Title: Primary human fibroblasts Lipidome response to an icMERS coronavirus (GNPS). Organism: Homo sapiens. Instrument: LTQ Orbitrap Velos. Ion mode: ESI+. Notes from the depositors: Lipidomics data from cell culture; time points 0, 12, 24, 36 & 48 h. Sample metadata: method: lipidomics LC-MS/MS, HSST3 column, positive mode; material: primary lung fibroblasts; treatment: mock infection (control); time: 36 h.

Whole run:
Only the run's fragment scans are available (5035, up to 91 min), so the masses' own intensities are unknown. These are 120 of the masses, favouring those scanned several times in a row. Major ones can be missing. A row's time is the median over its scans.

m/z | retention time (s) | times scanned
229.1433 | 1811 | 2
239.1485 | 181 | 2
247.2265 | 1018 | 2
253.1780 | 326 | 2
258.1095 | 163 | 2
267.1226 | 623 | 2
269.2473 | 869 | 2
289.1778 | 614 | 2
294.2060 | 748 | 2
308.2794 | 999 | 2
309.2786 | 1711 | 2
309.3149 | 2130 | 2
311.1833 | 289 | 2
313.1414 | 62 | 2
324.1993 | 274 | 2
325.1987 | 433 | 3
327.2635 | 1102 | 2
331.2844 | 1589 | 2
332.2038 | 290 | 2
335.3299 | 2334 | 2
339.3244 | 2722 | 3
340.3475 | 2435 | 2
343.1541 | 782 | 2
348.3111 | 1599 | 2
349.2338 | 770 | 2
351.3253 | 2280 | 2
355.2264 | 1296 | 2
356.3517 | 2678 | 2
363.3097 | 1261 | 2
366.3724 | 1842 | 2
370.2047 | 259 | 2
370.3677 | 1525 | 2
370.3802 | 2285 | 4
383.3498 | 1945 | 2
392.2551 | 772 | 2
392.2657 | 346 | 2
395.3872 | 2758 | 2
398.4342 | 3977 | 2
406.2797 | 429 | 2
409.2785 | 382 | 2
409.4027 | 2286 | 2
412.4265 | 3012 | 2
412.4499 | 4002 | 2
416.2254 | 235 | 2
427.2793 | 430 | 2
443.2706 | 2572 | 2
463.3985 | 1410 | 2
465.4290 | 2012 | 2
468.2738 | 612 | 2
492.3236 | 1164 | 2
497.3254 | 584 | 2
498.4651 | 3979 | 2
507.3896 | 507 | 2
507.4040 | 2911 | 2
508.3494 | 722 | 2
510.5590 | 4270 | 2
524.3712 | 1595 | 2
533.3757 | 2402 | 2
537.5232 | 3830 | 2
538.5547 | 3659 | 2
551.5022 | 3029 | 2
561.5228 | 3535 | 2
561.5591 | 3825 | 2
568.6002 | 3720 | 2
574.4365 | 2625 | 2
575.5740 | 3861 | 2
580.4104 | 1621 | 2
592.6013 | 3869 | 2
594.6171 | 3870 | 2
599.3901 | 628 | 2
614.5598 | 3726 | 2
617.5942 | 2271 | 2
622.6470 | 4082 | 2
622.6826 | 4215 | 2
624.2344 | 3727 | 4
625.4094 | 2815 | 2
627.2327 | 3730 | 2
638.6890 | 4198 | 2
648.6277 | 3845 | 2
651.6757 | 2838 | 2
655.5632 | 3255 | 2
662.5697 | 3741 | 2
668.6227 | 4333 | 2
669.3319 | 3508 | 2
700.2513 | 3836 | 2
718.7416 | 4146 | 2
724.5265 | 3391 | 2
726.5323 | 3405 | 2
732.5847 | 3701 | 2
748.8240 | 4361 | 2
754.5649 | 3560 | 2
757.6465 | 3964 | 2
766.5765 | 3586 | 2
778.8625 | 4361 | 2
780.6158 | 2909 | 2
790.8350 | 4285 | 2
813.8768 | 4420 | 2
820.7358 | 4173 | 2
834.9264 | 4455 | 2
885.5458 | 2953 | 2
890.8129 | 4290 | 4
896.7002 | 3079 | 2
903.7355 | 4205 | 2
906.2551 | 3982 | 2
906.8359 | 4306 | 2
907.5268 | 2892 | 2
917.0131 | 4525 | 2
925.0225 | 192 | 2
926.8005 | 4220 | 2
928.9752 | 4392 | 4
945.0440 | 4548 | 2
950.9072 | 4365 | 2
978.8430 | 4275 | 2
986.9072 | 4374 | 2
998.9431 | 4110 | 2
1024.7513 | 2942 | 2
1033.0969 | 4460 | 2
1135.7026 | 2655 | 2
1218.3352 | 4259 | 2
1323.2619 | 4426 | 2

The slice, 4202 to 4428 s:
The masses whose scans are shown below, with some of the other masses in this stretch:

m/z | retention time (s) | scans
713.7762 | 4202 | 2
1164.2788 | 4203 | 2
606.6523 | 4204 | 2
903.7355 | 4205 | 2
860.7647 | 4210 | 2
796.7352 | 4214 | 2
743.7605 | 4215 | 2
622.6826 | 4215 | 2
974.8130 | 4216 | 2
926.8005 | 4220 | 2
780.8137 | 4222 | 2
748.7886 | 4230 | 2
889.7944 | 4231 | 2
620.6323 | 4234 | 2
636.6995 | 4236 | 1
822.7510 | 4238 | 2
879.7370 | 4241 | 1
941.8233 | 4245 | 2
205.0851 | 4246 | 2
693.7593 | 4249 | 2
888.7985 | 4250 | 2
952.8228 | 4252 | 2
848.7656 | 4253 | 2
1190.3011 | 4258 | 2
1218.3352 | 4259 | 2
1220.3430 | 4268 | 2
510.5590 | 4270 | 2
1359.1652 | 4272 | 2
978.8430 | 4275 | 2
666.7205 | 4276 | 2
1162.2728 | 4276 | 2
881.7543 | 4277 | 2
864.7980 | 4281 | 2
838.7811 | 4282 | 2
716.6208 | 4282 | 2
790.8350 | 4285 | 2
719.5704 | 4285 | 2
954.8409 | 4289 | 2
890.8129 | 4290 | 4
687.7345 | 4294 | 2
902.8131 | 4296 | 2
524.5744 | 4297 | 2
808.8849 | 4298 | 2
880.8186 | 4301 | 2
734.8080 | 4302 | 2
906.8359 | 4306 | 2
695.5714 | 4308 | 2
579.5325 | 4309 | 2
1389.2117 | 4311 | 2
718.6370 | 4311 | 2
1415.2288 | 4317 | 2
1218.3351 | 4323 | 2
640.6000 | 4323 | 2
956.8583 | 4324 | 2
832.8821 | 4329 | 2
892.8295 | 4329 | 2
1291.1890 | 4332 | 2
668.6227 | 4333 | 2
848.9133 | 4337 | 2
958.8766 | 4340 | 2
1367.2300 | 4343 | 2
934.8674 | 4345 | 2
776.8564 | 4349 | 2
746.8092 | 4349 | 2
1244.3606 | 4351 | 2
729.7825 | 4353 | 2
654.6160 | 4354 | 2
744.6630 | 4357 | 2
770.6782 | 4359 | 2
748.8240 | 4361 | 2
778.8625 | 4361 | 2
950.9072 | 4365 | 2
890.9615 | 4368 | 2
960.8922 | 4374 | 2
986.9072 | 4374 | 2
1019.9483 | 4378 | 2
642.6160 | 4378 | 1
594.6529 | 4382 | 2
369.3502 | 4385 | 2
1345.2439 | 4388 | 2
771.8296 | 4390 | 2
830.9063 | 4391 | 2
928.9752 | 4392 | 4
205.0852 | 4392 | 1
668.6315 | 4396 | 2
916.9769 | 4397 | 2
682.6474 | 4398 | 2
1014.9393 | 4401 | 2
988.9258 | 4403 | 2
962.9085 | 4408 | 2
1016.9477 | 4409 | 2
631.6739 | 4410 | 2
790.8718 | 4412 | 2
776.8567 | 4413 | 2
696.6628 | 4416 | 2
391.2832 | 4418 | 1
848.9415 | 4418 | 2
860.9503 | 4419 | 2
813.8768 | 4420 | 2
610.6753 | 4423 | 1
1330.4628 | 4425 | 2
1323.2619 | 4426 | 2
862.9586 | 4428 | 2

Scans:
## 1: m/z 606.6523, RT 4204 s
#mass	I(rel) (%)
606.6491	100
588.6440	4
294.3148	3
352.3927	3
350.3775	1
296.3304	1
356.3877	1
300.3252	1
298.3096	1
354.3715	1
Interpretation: Tentative composition C41H84NO+. (p = 0.61).
Peak formulas, by exact mass:
  294.3148: C20H40N+
  296.3304: C20H42N+
  298.3096: C19H40NO+
  300.3252: C19H42NO+
  350.3775: C24H48N+
  352.3927: C24H50N+
  354.3715: C23H48NO+
  356.3877: C23H50NO+
  588.6440: C41H82N+
  606.6491: C41H84NO+ precursor
Chance of each structure for C41H83NO [M+H]+:
  CCCCCCCCC=CCCCCCCCC[N+](C)([O-])CCCCCCCCCCCCCCCCCCCCCC (in silico), p=19%
  something else, p=81%

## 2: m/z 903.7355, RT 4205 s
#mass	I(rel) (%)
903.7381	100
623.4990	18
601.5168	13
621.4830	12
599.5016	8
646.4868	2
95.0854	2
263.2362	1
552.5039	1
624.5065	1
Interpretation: C57H100NaO6+; most likely C57H100O6 as [M+Na]+. No structure assigned. (p = 0.94). Class: Glycerolipids.
Peak formulas, by exact mass:
  95.0854: C7H11+
  263.2362: C18H31O+
  903.7381: C57H100NaO6+ precursor

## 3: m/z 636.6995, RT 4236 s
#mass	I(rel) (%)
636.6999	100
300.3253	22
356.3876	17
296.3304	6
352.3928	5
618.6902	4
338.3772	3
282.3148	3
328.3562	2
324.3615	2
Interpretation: Tentative composition C43H90NO+. (p = 0.66).
Peak formulas, by exact mass:
  282.3148: C19H40N+
  296.3304: C20H42N+
  300.3253: C19H42NO+
  324.3615: C22H46N+
  328.3562: C21H46NO+
  338.3772: C23H48N+
  352.3928: C24H50N+
  356.3876: C23H50NO+
  618.6902: C43H88N+
  636.6999: C43H90NO+ precursor

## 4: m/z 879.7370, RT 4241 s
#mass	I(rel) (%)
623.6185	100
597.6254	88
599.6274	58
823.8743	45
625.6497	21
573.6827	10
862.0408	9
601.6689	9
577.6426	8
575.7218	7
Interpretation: Tentative composition C57H99O6+. This scan alone may not settle the call.

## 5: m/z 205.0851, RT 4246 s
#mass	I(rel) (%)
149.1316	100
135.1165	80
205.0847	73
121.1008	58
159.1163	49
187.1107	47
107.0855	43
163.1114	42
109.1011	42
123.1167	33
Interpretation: Tentative composition C12H13O3+. The call may need more than this one scan.

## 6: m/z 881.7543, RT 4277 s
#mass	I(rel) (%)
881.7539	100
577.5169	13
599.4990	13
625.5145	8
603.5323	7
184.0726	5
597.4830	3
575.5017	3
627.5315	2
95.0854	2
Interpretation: Small ions: 95.0854 C7H11+. Formula: undetermined. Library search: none.

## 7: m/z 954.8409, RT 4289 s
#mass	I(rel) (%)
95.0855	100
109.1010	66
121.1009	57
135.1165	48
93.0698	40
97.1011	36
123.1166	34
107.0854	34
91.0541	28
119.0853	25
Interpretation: Tentative composition C61H112NO6+.
Peak formulas, by exact mass:
  91.0541: C7H7+
  93.0698: C7H9+
  95.0855: C7H11+
  97.1011: C7H13+
  107.0854: C8H11+
  109.1010: C8H13+
  119.0853: C9H11+
  121.1009: C9H13+
  123.1166: C9H15+
  135.1165: C10H15+

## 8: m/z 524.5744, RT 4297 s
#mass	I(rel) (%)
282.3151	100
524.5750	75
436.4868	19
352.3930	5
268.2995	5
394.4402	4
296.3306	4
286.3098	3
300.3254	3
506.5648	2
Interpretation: C35H74NO+; most likely C35H74NO as [M]+. No structure assigned. (p = 0.76). Class: Organonitrogen compounds.
Peak formulas, by exact mass:
  268.2995: C18H38N+
  282.3151: C19H40N+
  352.3930: C24H50N+
  394.4402: C27H56N+
  436.4868: C30H62N+
  524.5750: C35H74NO+ precursor

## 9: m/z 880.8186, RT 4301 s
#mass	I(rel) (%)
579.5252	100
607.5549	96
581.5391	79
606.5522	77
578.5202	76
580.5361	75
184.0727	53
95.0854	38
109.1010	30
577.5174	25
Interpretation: Small ions: 109.1010 C8H13+, 95.0854 C7H11+. Formula: undetermined. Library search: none.

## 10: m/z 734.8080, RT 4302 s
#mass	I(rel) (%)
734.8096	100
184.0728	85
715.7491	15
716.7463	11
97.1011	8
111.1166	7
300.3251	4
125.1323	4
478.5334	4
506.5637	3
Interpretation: Small ions: 111.1166 C8H15+, 97.1011 C7H13+. Formula: undetermined. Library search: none.

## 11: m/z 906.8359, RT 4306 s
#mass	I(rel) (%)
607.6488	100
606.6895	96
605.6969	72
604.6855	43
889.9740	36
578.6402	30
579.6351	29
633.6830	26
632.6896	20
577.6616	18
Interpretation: Tentative composition C57H110NO6+. The selected precursor is its M+2 isotope peak.

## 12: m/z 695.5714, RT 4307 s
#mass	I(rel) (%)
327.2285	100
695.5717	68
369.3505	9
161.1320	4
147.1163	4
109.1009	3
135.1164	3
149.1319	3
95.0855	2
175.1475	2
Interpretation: Likely the lipid CE 20:4 (C47H76O2, [M+Na]+). (p = 0.80).
Peak formulas, by exact mass:
  147.1163: C11H15+
  161.1320: C12H17+
  327.2285: C20H32NaO2+
  695.5717: C47H76NaO2+ precursor

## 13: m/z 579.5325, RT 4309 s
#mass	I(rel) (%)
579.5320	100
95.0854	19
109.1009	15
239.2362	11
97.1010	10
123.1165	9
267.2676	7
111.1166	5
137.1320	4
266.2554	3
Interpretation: Tentative composition C37H71O4+.
Peak formulas, by exact mass:
  95.0854: C7H11+
  97.1010: C7H13+
  109.1009: C8H13+
  111.1166: C8H15+
  123.1165: C9H15+
  137.1320: C10H17+
  239.2362: C16H31O+
  267.2676: C18H35O+
  579.5320: C37H71O4+ precursor

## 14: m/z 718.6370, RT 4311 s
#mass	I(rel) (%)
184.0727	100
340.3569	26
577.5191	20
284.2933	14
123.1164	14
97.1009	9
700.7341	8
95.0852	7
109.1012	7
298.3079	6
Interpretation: Small ions: 123.1164 C9H15+, 109.1012 C8H13+, 97.1009 C7H13+, 95.0852 C7H11+. Formula: undetermined. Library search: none.

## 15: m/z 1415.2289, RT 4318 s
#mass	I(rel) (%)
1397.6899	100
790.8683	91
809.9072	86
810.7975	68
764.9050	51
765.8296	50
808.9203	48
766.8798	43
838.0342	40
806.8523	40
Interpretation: Tentative composition C98H160NO4+. Another ion of the same compound would help confirm this. Much of the strong signal is not assigned to this ion.

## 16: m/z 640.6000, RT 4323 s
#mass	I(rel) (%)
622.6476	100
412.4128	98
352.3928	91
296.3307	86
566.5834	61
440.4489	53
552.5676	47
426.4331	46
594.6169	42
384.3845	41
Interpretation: Tentative composition C43H78NO2+. This scan alone may not settle the call. (p = 0.69).
Peak formulas, by exact mass:
  296.3307: C20H42N+
  352.3928: C24H50N+
  384.3845: C24H50NO2+
  412.4128: C26H54NO2+
  552.5676: C36H74NO2+

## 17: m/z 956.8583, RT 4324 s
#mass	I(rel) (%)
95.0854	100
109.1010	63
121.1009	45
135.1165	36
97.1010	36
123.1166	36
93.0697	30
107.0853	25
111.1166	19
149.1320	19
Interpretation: C61H114NO6+; most likely C61H110O6 as [M+NH4]+. No structure assigned. (p = 0.75). Class: Glycerolipids.
Peak formulas, by exact mass:
  93.0697: C7H9+
  95.0854: C7H11+
  97.1010: C7H13+
  107.0853: C8H11+
  109.1010: C8H13+
  111.1166: C8H15+
  121.1009: C9H13+
  123.1166: C9H15+
  135.1165: C10H15+
  149.1320: C11H17+

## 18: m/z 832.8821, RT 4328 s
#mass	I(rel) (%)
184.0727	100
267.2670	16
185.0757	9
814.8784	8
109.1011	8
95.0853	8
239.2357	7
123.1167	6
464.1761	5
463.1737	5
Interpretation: Small ions: 123.1167 C9H15+, 109.1011 C8H13+, 95.0853 C7H11+. Formula: undetermined. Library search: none.

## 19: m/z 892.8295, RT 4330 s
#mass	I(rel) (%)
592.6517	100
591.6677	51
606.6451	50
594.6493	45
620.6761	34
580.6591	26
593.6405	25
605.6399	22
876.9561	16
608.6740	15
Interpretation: Tentative composition C56H110NO6+. This scan alone may not settle the call.

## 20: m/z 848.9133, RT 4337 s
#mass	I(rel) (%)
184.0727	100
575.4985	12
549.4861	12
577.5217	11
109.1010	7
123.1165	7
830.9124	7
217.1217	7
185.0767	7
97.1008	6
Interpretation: Small ions: 123.1165 C9H15+, 109.1010 C8H13+, 97.1008 C7H13+. Formula: undetermined. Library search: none.

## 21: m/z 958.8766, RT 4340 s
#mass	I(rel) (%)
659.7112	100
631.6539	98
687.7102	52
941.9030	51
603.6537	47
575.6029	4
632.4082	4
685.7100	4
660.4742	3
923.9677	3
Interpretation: Tentative composition C61H116NO6+.

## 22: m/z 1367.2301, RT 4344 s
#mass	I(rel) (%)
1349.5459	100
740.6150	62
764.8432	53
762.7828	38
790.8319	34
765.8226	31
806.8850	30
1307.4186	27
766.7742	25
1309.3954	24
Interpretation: Tentative composition C94H160NO4+. Another ion of the same compound would help confirm this. Much of the strong signal is not assigned to this ion.

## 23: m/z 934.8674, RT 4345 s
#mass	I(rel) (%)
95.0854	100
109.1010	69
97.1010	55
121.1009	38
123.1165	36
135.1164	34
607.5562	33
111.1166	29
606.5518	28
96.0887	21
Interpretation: Tentative composition C59H114NO6+. The selected precursor is its M+2 isotope peak. (p = 0.64)

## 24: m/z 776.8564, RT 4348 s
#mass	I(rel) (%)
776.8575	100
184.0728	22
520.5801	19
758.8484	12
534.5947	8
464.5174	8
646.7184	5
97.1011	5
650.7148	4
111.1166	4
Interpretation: Neutral losses: H2O to 758.8484. Small ions: 111.1166 C8H15+, 97.1011 C7H13+. Formula: undetermined. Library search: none.

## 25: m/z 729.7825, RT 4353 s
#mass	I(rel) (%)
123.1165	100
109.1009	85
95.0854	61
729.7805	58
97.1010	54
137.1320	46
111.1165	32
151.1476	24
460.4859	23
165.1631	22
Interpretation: Candidate ion formulas, none certain: C51H101O+ 0.59. Top candidate: [M+H]+ of C51H100O. Assuming C51H101O+: fragments: 165.1631 C12H21+, 151.1476 C11H19+, 137.1320 C10H17+, 123.1165 C9H15+, 111.1165 C8H15+, 109.1009 C8H13+, 97.1010 C7H13+, 95.0854 C7H11+. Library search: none.

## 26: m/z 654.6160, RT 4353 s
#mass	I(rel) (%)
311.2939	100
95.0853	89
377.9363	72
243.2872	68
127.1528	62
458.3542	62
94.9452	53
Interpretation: A weak lead: CE 17:1, C44H76O2, [M+NH4]+.

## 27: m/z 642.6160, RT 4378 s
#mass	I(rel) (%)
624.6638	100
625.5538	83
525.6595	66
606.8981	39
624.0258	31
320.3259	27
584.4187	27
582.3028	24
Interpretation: Tentative composition C43H80NO2+. This scan alone may not settle the call.

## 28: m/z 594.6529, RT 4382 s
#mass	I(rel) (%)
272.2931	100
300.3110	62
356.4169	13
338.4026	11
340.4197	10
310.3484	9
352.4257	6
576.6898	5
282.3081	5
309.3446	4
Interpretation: Tentative composition C40H84NO+. (p = 0.53).
Peak formulas, by exact mass:
  272.2931: C17H38NO+

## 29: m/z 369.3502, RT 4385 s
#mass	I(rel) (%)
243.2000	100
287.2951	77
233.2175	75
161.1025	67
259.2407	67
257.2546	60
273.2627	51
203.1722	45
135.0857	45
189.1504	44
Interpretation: The ion is C27H45+. This scan alone may not settle the call. Much of the strong signal is not assigned to this ion.

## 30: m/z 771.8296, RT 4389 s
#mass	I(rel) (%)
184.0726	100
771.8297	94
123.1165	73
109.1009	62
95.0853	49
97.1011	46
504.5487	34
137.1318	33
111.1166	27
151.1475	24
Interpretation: Small ions: 151.1475 C11H19+, 137.1318 C10H17+, 123.1165 C9H15+, 111.1166 C8H15+, 109.1009 C8H13+, 97.1011 C7H13+, 95.0853 C7H11+. Formula: undetermined. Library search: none.

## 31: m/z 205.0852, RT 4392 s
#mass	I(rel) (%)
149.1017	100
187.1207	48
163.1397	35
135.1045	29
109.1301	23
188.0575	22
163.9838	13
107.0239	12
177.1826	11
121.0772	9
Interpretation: The ion is C12H13O3+. This scan alone may not settle the call. Much of the strong signal is not assigned to this ion.

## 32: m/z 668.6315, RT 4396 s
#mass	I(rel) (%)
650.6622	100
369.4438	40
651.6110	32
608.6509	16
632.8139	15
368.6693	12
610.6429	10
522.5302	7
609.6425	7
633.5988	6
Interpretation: Tentative composition C45H82NO2+. This scan alone may not settle the call.

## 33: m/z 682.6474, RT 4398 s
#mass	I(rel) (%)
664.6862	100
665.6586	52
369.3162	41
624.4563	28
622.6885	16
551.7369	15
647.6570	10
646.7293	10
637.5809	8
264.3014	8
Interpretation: The ion is C46H84NO2+. This scan alone may not settle the call.

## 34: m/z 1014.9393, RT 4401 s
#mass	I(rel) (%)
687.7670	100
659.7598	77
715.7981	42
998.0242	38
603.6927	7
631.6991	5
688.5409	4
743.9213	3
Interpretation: Tentative composition C65H124NO6+. This scan alone may not settle the call.

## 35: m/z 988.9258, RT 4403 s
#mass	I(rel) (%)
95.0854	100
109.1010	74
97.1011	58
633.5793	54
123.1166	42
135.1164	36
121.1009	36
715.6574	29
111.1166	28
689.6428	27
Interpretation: [M+NH4]+ of TG 60:2, C63H118O6 (rule-based lipid annotation).
Peak formulas, by exact mass:
  95.0854: C7H11+
  97.1011: C7H13+
  109.1010: C8H13+
  111.1166: C8H15+
  121.1009: C9H13+
  123.1166: C9H15+
  135.1164: C10H15+
  633.5793: C41H77O4+
  689.6428: C45H85O4+
  715.6574: C47H87O4+

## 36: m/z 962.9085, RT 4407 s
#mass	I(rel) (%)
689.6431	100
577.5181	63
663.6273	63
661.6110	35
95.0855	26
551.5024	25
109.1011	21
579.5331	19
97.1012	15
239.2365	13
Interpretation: Level 3: TG 58:1 | C61H116O6 | [M+NH4]+.
Peak formulas, by exact mass:
  95.0855: C7H11+
  97.1012: C7H13+
  109.1011: C8H13+
  239.2365: C16H31O+
  551.5024: C35H67O4+
  577.5181: C37H69O4+
  579.5331: C37H71O4+
  661.6110: C43H81O4+
  663.6273: C43H83O4+
  689.6431: C45H85O4+

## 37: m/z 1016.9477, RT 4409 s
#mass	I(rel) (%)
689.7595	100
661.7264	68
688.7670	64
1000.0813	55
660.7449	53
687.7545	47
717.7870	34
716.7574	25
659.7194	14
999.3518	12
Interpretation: Tentative composition C65H124NO6+. The selected precursor is its M+2 isotope peak.

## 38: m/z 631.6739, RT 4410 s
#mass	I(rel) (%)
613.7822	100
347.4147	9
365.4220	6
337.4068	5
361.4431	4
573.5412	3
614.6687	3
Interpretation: The ion is C44H87O+. This scan alone may not settle the call. Much of the strong signal is not assigned to this ion.

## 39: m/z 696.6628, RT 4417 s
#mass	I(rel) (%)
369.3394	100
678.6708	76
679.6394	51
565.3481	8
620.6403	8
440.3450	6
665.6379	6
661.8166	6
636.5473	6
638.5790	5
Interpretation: Tentative composition C47H86NO2+. (p = 0.83).
Peak formulas, by exact mass:
  369.3394: C26H43N+•
  679.6394: C47H83O2+

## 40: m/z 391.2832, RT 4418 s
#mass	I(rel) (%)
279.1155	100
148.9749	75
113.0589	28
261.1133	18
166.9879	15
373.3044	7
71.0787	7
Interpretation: Tentative composition C24H39O4+. This scan alone may not settle the call. Much of the strong signal is not assigned to this ion.

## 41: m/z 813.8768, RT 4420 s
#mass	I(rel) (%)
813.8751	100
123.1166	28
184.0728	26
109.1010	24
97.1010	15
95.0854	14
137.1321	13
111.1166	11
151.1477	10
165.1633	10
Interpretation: Small ions: 165.1633 C12H21+, 151.1477 C11H19+, 137.1321 C10H17+, 123.1166 C9H15+, 111.1166 C8H15+, 109.1010 C8H13+, 97.1010 C7H13+, 95.0854 C7H11+. Formula: undetermined. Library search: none.

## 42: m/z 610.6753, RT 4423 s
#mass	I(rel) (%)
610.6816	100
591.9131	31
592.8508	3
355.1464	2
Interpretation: Likely inorganic or metal-containing ion. This scan alone may not settle the call. (p = 0.58)

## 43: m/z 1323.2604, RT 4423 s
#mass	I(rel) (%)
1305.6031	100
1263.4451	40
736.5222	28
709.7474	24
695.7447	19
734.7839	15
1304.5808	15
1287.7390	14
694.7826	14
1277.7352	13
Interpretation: Tentative composition C90H164NO4+. Another ion of the same compound would help confirm this.

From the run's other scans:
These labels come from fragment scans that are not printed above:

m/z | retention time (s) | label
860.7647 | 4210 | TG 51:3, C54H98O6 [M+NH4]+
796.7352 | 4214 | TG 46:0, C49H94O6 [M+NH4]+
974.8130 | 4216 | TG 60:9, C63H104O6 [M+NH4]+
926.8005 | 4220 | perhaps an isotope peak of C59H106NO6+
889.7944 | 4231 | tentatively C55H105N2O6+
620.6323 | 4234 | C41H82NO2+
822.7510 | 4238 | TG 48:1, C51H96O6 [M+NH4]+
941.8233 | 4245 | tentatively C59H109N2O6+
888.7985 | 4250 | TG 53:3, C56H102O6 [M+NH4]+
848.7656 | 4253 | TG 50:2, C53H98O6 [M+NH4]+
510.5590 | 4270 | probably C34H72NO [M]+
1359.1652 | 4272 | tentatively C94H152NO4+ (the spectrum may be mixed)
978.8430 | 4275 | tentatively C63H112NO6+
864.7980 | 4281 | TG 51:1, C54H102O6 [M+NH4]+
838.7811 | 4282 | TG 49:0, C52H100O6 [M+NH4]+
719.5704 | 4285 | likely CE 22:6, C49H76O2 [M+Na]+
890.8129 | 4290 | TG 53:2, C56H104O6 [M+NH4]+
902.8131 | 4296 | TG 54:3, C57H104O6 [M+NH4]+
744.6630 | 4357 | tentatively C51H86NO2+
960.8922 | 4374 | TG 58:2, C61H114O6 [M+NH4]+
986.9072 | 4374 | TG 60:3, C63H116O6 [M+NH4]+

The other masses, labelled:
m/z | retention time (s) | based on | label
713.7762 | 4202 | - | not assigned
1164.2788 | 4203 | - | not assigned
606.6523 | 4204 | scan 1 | tentatively C41H84NO+
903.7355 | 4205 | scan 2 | probably C57H100O6 [M+Na]+
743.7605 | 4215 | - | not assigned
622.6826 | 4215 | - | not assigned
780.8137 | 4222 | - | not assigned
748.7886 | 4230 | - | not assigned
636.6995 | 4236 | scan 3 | tentatively C43H90NO+
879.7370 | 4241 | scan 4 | tentatively C57H99O6+
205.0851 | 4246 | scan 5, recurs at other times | tentatively C12H13O3+ (perhaps background, or a peak's tail)
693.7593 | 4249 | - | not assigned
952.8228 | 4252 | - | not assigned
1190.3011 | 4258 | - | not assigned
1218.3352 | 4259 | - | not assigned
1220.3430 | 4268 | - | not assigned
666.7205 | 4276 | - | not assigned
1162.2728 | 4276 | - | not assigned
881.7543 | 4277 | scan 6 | not assigned
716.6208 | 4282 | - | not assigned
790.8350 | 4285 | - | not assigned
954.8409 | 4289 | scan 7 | tentatively C61H112NO6+
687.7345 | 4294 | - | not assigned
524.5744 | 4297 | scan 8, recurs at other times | probably C35H74NO [M]+ (perhaps background, or a peak's tail)
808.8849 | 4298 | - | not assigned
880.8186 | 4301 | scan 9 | not assigned
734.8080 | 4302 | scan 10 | not assigned
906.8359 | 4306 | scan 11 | perhaps an isotope peak of C57H110NO6+
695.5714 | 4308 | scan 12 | likely CE 20:4, C47H76O2 [M+Na]+
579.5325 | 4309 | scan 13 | tentatively C37H71O4+
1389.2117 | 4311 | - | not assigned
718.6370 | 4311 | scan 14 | not assigned
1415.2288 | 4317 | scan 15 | tentatively C98H160NO4+ (the spectrum may be mixed)
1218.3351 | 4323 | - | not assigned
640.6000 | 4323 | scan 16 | tentatively C43H78NO2+
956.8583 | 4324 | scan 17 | probably C61H110O6 [M+NH4]+
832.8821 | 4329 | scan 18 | not assigned
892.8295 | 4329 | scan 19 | tentatively C56H110NO6+
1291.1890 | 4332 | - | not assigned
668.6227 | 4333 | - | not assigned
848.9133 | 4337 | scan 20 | not assigned
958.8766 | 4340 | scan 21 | tentatively C61H116NO6+
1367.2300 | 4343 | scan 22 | tentatively C94H160NO4+ (the spectrum may be mixed)
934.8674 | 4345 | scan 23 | perhaps an isotope peak of C59H114NO6+
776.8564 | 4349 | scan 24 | not assigned
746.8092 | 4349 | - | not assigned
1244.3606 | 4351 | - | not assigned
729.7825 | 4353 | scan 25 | not assigned
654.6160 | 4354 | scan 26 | tentatively CE 17:1, C44H76O2 [M+NH4]+
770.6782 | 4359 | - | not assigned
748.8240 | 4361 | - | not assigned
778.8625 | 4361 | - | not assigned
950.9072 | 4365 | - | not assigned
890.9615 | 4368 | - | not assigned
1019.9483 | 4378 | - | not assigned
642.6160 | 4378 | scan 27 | tentatively C43H80NO2+
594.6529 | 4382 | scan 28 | tentatively C40H84NO+
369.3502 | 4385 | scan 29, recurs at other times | probably C27H45+ (the spectrum may be mixed) (perhaps background, or a peak's tail)
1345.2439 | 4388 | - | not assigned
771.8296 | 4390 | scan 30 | not assigned
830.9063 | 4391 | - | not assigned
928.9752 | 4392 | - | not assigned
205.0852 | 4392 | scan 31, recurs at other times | probably C12H13O3+ (the spectrum may be mixed) (perhaps background, or a peak's tail)
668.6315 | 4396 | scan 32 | tentatively C45H82NO2+
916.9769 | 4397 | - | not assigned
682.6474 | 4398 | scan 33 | probably C46H84NO2+
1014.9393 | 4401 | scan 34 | tentatively C65H124NO6+
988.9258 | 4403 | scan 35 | TG 60:2, C63H118O6 [M+NH4]+
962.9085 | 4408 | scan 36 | TG 58:1, C61H116O6 [M+NH4]+
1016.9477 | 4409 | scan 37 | perhaps an isotope peak of C65H124NO6+
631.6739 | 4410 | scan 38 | probably C44H87O+ (the spectrum may be mixed)
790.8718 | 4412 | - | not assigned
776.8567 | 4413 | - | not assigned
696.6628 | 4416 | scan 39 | tentatively C47H86NO2+
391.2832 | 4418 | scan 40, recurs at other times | tentatively C24H39O4+ (the spectrum may be mixed) (perhaps background, or a peak's tail)
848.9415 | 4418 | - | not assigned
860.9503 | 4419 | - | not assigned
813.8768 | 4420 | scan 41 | not assigned
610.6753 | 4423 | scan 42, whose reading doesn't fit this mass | not assigned
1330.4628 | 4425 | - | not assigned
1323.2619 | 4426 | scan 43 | tentatively C90H164NO4+
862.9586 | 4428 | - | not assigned